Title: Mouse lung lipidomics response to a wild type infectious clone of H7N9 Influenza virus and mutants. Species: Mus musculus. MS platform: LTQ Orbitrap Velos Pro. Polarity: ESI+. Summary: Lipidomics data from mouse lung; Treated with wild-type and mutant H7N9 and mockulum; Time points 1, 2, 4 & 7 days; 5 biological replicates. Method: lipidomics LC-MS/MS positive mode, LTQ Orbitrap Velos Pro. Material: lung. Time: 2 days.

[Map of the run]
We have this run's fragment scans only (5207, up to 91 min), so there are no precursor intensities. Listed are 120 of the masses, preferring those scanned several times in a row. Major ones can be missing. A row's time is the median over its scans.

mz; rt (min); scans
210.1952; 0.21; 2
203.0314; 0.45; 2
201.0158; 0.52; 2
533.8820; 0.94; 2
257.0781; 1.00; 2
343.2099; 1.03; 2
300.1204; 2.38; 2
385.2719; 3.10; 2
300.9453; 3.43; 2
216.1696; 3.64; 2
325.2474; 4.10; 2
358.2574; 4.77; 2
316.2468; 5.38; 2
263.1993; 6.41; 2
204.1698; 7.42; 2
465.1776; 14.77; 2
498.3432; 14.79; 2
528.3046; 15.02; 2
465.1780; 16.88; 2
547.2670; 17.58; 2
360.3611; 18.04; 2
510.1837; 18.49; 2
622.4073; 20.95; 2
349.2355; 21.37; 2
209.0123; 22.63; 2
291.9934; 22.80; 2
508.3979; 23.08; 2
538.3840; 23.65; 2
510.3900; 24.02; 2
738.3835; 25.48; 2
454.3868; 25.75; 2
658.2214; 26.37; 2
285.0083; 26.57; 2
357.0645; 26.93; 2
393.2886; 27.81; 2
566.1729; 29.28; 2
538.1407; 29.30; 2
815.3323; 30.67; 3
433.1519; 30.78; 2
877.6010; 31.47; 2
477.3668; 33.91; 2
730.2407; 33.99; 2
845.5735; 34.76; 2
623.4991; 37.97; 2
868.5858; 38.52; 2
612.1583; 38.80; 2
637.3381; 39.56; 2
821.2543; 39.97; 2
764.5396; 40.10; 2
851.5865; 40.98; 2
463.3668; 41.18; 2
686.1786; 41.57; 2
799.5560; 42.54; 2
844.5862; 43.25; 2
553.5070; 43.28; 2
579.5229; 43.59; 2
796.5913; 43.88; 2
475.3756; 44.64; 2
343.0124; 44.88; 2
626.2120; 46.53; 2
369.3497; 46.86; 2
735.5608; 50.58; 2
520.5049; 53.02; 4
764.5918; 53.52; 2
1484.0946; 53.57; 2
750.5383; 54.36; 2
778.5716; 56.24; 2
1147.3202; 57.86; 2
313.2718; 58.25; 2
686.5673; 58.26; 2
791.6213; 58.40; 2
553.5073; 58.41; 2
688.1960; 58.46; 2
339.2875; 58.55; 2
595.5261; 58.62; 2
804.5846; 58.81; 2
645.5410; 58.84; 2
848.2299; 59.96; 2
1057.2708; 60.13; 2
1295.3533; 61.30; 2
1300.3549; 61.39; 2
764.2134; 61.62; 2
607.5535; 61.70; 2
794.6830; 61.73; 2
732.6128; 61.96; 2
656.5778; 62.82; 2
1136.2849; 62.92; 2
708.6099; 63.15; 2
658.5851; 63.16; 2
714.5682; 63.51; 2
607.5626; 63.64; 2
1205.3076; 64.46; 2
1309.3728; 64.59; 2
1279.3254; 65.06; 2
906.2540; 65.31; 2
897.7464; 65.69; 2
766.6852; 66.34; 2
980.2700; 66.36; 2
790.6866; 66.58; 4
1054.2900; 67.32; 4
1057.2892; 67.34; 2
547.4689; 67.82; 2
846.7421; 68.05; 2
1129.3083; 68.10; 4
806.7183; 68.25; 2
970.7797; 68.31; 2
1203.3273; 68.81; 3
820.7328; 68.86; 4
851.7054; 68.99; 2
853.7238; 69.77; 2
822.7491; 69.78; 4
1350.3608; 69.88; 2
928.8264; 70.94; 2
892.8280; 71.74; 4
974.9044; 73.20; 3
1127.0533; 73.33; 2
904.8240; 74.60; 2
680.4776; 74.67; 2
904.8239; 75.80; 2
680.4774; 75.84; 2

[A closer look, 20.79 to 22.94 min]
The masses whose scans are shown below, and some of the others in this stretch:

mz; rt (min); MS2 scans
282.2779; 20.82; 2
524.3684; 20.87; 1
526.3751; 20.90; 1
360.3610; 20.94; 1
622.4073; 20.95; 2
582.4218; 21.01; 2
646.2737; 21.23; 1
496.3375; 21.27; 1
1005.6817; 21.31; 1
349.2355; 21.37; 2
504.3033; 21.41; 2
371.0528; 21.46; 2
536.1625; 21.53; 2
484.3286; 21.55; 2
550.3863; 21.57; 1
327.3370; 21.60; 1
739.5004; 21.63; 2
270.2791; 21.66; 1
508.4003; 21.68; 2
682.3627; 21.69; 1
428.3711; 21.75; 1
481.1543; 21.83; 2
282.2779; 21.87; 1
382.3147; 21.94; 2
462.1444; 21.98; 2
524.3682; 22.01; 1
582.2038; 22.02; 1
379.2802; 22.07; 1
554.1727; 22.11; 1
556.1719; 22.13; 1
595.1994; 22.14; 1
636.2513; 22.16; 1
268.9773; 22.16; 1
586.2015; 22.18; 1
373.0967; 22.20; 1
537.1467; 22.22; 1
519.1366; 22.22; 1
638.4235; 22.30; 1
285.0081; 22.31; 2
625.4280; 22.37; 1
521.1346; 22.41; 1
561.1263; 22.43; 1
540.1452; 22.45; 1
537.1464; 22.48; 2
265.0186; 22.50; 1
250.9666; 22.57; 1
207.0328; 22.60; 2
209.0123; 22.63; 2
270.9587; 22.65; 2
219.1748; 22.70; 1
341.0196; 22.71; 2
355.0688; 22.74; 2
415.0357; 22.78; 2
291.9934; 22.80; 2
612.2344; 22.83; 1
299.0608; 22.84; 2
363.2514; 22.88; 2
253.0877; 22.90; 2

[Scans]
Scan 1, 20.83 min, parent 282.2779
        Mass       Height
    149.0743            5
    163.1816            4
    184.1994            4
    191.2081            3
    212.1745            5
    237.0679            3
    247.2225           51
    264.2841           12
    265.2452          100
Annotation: Best ion formula, uncertain: C18H36NO+. Some main peaks are unassigned, so the spectrum may be mixed.

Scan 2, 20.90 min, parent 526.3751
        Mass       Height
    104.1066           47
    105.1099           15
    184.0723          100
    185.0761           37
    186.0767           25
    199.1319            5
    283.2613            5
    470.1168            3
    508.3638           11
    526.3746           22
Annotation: Ion formula C26H55NO7P+; adduct and structure open. Class: Glycerophospholipids. What was isolated is the M+2 isotope of that ion.

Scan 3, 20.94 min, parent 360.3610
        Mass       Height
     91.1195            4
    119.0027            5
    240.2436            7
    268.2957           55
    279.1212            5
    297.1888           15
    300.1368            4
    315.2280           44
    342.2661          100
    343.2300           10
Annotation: Best ion formula, uncertain: C25H46N+. Some main peaks are unassigned, so the spectrum may be mixed.

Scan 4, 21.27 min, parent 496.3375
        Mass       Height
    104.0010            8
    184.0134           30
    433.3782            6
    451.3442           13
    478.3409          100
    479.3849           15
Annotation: Best ion formula, uncertain: C24H51NO7P+. Some main peaks are unassigned, so the spectrum may be mixed.

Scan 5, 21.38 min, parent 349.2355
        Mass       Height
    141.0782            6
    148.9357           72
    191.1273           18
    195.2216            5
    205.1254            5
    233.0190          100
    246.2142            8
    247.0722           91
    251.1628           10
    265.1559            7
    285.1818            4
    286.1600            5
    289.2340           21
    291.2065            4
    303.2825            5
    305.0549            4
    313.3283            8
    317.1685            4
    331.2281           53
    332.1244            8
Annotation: Best ion formula, uncertain: C21H33O4+. Some main peaks are unassigned, so the spectrum may be mixed.

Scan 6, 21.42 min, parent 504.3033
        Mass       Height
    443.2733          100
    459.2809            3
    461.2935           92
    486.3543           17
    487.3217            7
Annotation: Ion formula C23H48NNaO7P+; adduct and structure open. A better scan would help confirm this.

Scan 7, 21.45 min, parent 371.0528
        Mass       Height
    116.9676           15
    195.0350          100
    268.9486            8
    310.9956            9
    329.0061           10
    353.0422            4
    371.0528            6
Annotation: Reads as metal adduct ion.

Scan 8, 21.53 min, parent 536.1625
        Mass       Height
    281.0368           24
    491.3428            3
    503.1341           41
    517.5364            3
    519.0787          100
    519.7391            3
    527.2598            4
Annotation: Reads as siloxane background ion. A better scan would help confirm this.

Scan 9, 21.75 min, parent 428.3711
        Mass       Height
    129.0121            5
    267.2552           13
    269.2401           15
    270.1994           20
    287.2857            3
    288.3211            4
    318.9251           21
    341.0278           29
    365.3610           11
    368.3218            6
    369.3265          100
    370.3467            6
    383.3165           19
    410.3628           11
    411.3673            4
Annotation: Best ion formula, uncertain: C25H50NO4+.

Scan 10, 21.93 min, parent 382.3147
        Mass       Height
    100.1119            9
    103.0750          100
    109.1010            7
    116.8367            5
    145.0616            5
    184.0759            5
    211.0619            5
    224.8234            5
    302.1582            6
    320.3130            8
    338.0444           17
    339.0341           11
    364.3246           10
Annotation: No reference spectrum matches. No formula scored well. Fragments with one fitting formula: 109.1010 C8H13+, 103.0750 C5H11O2+, 100.1119 C6H14N+.

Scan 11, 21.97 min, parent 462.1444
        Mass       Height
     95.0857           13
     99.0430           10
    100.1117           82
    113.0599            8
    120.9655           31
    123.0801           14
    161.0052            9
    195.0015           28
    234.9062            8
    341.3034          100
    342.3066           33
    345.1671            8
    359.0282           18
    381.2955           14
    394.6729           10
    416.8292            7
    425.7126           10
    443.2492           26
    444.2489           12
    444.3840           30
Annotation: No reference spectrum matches. No formula scored well. Fragments with one fitting formula: 123.0801 C8H11O+, 113.0599 C6H9O2+, 100.1117 C6H14N+, 95.0857 C7H11+.

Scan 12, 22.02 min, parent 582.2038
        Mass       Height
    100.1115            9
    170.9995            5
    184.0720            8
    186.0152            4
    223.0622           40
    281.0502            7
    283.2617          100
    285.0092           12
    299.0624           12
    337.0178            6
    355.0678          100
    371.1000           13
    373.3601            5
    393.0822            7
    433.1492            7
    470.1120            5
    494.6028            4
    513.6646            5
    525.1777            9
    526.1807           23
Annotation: Reads as siloxane background ion.

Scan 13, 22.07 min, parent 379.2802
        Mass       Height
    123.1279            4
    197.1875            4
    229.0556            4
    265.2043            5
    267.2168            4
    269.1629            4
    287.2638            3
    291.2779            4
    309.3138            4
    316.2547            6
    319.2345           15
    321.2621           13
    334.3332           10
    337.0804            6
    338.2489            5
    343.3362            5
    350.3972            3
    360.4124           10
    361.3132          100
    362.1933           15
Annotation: Ion formula C21H40NaO4+; adduct and structure open. Another ion of the same compound would help confirm this. Some main peaks are unassigned, so the spectrum may be mixed.

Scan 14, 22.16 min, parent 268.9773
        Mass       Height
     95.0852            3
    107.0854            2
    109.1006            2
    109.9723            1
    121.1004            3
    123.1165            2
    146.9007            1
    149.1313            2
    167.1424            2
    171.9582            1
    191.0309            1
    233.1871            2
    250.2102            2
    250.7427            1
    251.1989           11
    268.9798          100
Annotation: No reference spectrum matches. No formula scored well.

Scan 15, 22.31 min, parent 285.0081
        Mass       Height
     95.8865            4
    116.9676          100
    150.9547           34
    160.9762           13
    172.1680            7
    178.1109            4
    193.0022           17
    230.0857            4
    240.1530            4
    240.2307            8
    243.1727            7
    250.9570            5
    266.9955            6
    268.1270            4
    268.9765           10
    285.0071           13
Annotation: Reads as inorganic or metal-containing ion.

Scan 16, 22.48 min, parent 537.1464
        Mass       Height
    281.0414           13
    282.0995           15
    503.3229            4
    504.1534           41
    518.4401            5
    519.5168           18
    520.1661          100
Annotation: Reads as siloxane background ion. A better scan would help confirm this.

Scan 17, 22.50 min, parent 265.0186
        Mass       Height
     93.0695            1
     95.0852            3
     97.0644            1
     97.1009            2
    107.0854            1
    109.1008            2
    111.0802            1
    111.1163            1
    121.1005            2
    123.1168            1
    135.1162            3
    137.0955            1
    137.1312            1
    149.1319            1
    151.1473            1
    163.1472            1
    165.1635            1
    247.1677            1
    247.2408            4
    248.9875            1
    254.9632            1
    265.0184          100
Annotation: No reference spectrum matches. No formula scored well.

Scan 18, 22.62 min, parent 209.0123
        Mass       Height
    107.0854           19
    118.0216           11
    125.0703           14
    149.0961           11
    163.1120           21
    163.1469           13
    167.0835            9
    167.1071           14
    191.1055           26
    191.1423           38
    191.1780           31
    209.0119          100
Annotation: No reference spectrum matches. No formula scored well.

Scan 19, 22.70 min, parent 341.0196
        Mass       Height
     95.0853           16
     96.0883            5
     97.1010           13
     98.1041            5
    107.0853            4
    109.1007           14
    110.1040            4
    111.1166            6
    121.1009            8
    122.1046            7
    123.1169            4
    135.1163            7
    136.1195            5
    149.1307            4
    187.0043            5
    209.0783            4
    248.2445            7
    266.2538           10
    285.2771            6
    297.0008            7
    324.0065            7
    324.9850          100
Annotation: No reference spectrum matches. No formula scored well. Fragments with one fitting formula: 135.1163 C10H15+, 121.1009 C9H13+, 111.1166 C8H15+, 109.1007 C8H13+, 97.1010 C7H13+, 95.0853 C7H11+.

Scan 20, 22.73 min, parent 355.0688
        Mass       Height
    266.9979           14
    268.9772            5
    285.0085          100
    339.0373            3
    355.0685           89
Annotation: Reads as siloxane background ion.

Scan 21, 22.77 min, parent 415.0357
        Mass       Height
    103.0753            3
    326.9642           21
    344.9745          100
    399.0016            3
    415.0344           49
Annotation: Reads as inorganic or metal-containing ion.

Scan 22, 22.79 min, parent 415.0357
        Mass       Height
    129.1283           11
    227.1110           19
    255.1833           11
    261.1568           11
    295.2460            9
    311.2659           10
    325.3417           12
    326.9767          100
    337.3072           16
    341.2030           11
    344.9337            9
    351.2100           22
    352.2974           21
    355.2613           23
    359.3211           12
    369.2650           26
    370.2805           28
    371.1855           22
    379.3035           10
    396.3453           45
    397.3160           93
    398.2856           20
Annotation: Reads as inorganic or metal-containing ion. A better scan would help confirm this.

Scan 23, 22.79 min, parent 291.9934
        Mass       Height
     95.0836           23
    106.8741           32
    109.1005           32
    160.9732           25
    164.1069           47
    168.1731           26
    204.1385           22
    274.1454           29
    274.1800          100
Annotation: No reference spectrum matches. No formula scored well.

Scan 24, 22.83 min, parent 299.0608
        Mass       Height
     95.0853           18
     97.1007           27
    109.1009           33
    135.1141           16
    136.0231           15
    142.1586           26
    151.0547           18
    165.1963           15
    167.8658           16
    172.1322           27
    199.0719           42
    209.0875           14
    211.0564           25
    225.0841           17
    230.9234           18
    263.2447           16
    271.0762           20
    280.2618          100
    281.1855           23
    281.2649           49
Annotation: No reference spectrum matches. No formula scored well. Fragments with one fitting formula: 97.1007 C7H13+, 95.0853 C7H11+.

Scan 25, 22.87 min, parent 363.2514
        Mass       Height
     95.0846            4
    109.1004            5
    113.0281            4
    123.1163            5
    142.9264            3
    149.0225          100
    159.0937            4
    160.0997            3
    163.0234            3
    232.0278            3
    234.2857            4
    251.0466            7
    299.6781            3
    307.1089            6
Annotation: Likely formula C22H34O4 ([M+H]+, ion C22H35O4+). A better scan would help confirm this.
Annotated peaks: 95.0846 = C7H11+ | 109.1004 = C8H13+ | 123.1163 = C9H15+ | 149.0225 = C8H5O3+

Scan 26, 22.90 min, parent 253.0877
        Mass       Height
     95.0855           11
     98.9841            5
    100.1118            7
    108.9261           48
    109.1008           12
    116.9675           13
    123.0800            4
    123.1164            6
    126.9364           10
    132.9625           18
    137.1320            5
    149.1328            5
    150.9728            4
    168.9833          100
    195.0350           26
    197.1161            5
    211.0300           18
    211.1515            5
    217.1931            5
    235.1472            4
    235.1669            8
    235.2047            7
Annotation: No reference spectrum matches. No formula scored well. Fragments with one fitting formula: 123.1164 C9H15+, 109.1008 C8H13+, 95.0855 C7H11+.

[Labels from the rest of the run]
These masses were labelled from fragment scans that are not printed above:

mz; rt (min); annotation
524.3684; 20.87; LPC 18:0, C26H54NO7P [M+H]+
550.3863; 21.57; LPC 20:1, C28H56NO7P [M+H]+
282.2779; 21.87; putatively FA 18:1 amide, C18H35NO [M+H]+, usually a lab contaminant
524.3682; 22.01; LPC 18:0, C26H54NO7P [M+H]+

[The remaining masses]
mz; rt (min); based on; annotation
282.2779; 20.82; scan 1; tentatively C18H36NO+ (the spectrum may be mixed)
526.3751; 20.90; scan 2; perhaps an isotope peak of C26H55NO7P+
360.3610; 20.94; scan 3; tentatively C25H46N+ (the spectrum may be mixed)
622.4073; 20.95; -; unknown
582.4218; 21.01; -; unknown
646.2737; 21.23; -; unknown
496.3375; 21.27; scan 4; tentatively C24H51NO7P+ (the spectrum may be mixed)
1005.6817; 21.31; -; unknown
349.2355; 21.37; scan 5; tentatively C21H33O4+ (the spectrum may be mixed)
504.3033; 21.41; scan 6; probably C23H48NNaO7P+
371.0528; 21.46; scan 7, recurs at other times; probably a metal adduct ion (perhaps background, or a peak's tail)
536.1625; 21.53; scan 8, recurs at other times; probably a siloxane background ion (perhaps background, or a peak's tail)
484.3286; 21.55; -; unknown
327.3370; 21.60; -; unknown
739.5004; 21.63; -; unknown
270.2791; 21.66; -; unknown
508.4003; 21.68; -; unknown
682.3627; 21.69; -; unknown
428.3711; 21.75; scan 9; tentatively C25H50NO4+
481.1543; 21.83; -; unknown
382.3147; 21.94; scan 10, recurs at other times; unknown (perhaps background, or a peak's tail)
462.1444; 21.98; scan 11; unknown
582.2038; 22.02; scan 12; probably a siloxane background ion
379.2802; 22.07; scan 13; probably C21H40NaO4+ (the spectrum may be mixed)
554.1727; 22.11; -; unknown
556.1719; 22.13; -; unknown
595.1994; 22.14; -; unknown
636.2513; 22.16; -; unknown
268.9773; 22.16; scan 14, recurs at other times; unknown (perhaps background, or a peak's tail)
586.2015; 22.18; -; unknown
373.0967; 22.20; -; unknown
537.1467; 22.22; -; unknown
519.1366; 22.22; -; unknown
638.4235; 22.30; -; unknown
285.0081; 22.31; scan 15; probably an inorganic or metal-containing ion
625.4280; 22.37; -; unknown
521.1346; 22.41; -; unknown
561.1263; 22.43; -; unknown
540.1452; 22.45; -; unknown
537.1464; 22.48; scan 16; probably a siloxane background ion
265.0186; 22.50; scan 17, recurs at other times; unknown (perhaps background, or a peak's tail)
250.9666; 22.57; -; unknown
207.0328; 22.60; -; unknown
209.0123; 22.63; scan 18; unknown
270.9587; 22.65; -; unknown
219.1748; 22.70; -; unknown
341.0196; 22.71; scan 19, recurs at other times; unknown (perhaps background, or a peak's tail)
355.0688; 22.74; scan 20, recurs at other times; probably a siloxane background ion (perhaps background, or a peak's tail)
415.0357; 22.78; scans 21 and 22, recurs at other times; probably an inorganic or metal-containing ion (perhaps background, or a peak's tail)
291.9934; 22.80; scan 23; unknown
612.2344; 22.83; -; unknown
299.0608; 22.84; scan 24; unknown
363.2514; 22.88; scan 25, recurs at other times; probably C22H34O4 [M+H]+ (perhaps background, or a peak's tail)
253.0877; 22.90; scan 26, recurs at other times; unknown (perhaps background, or a peak's tail)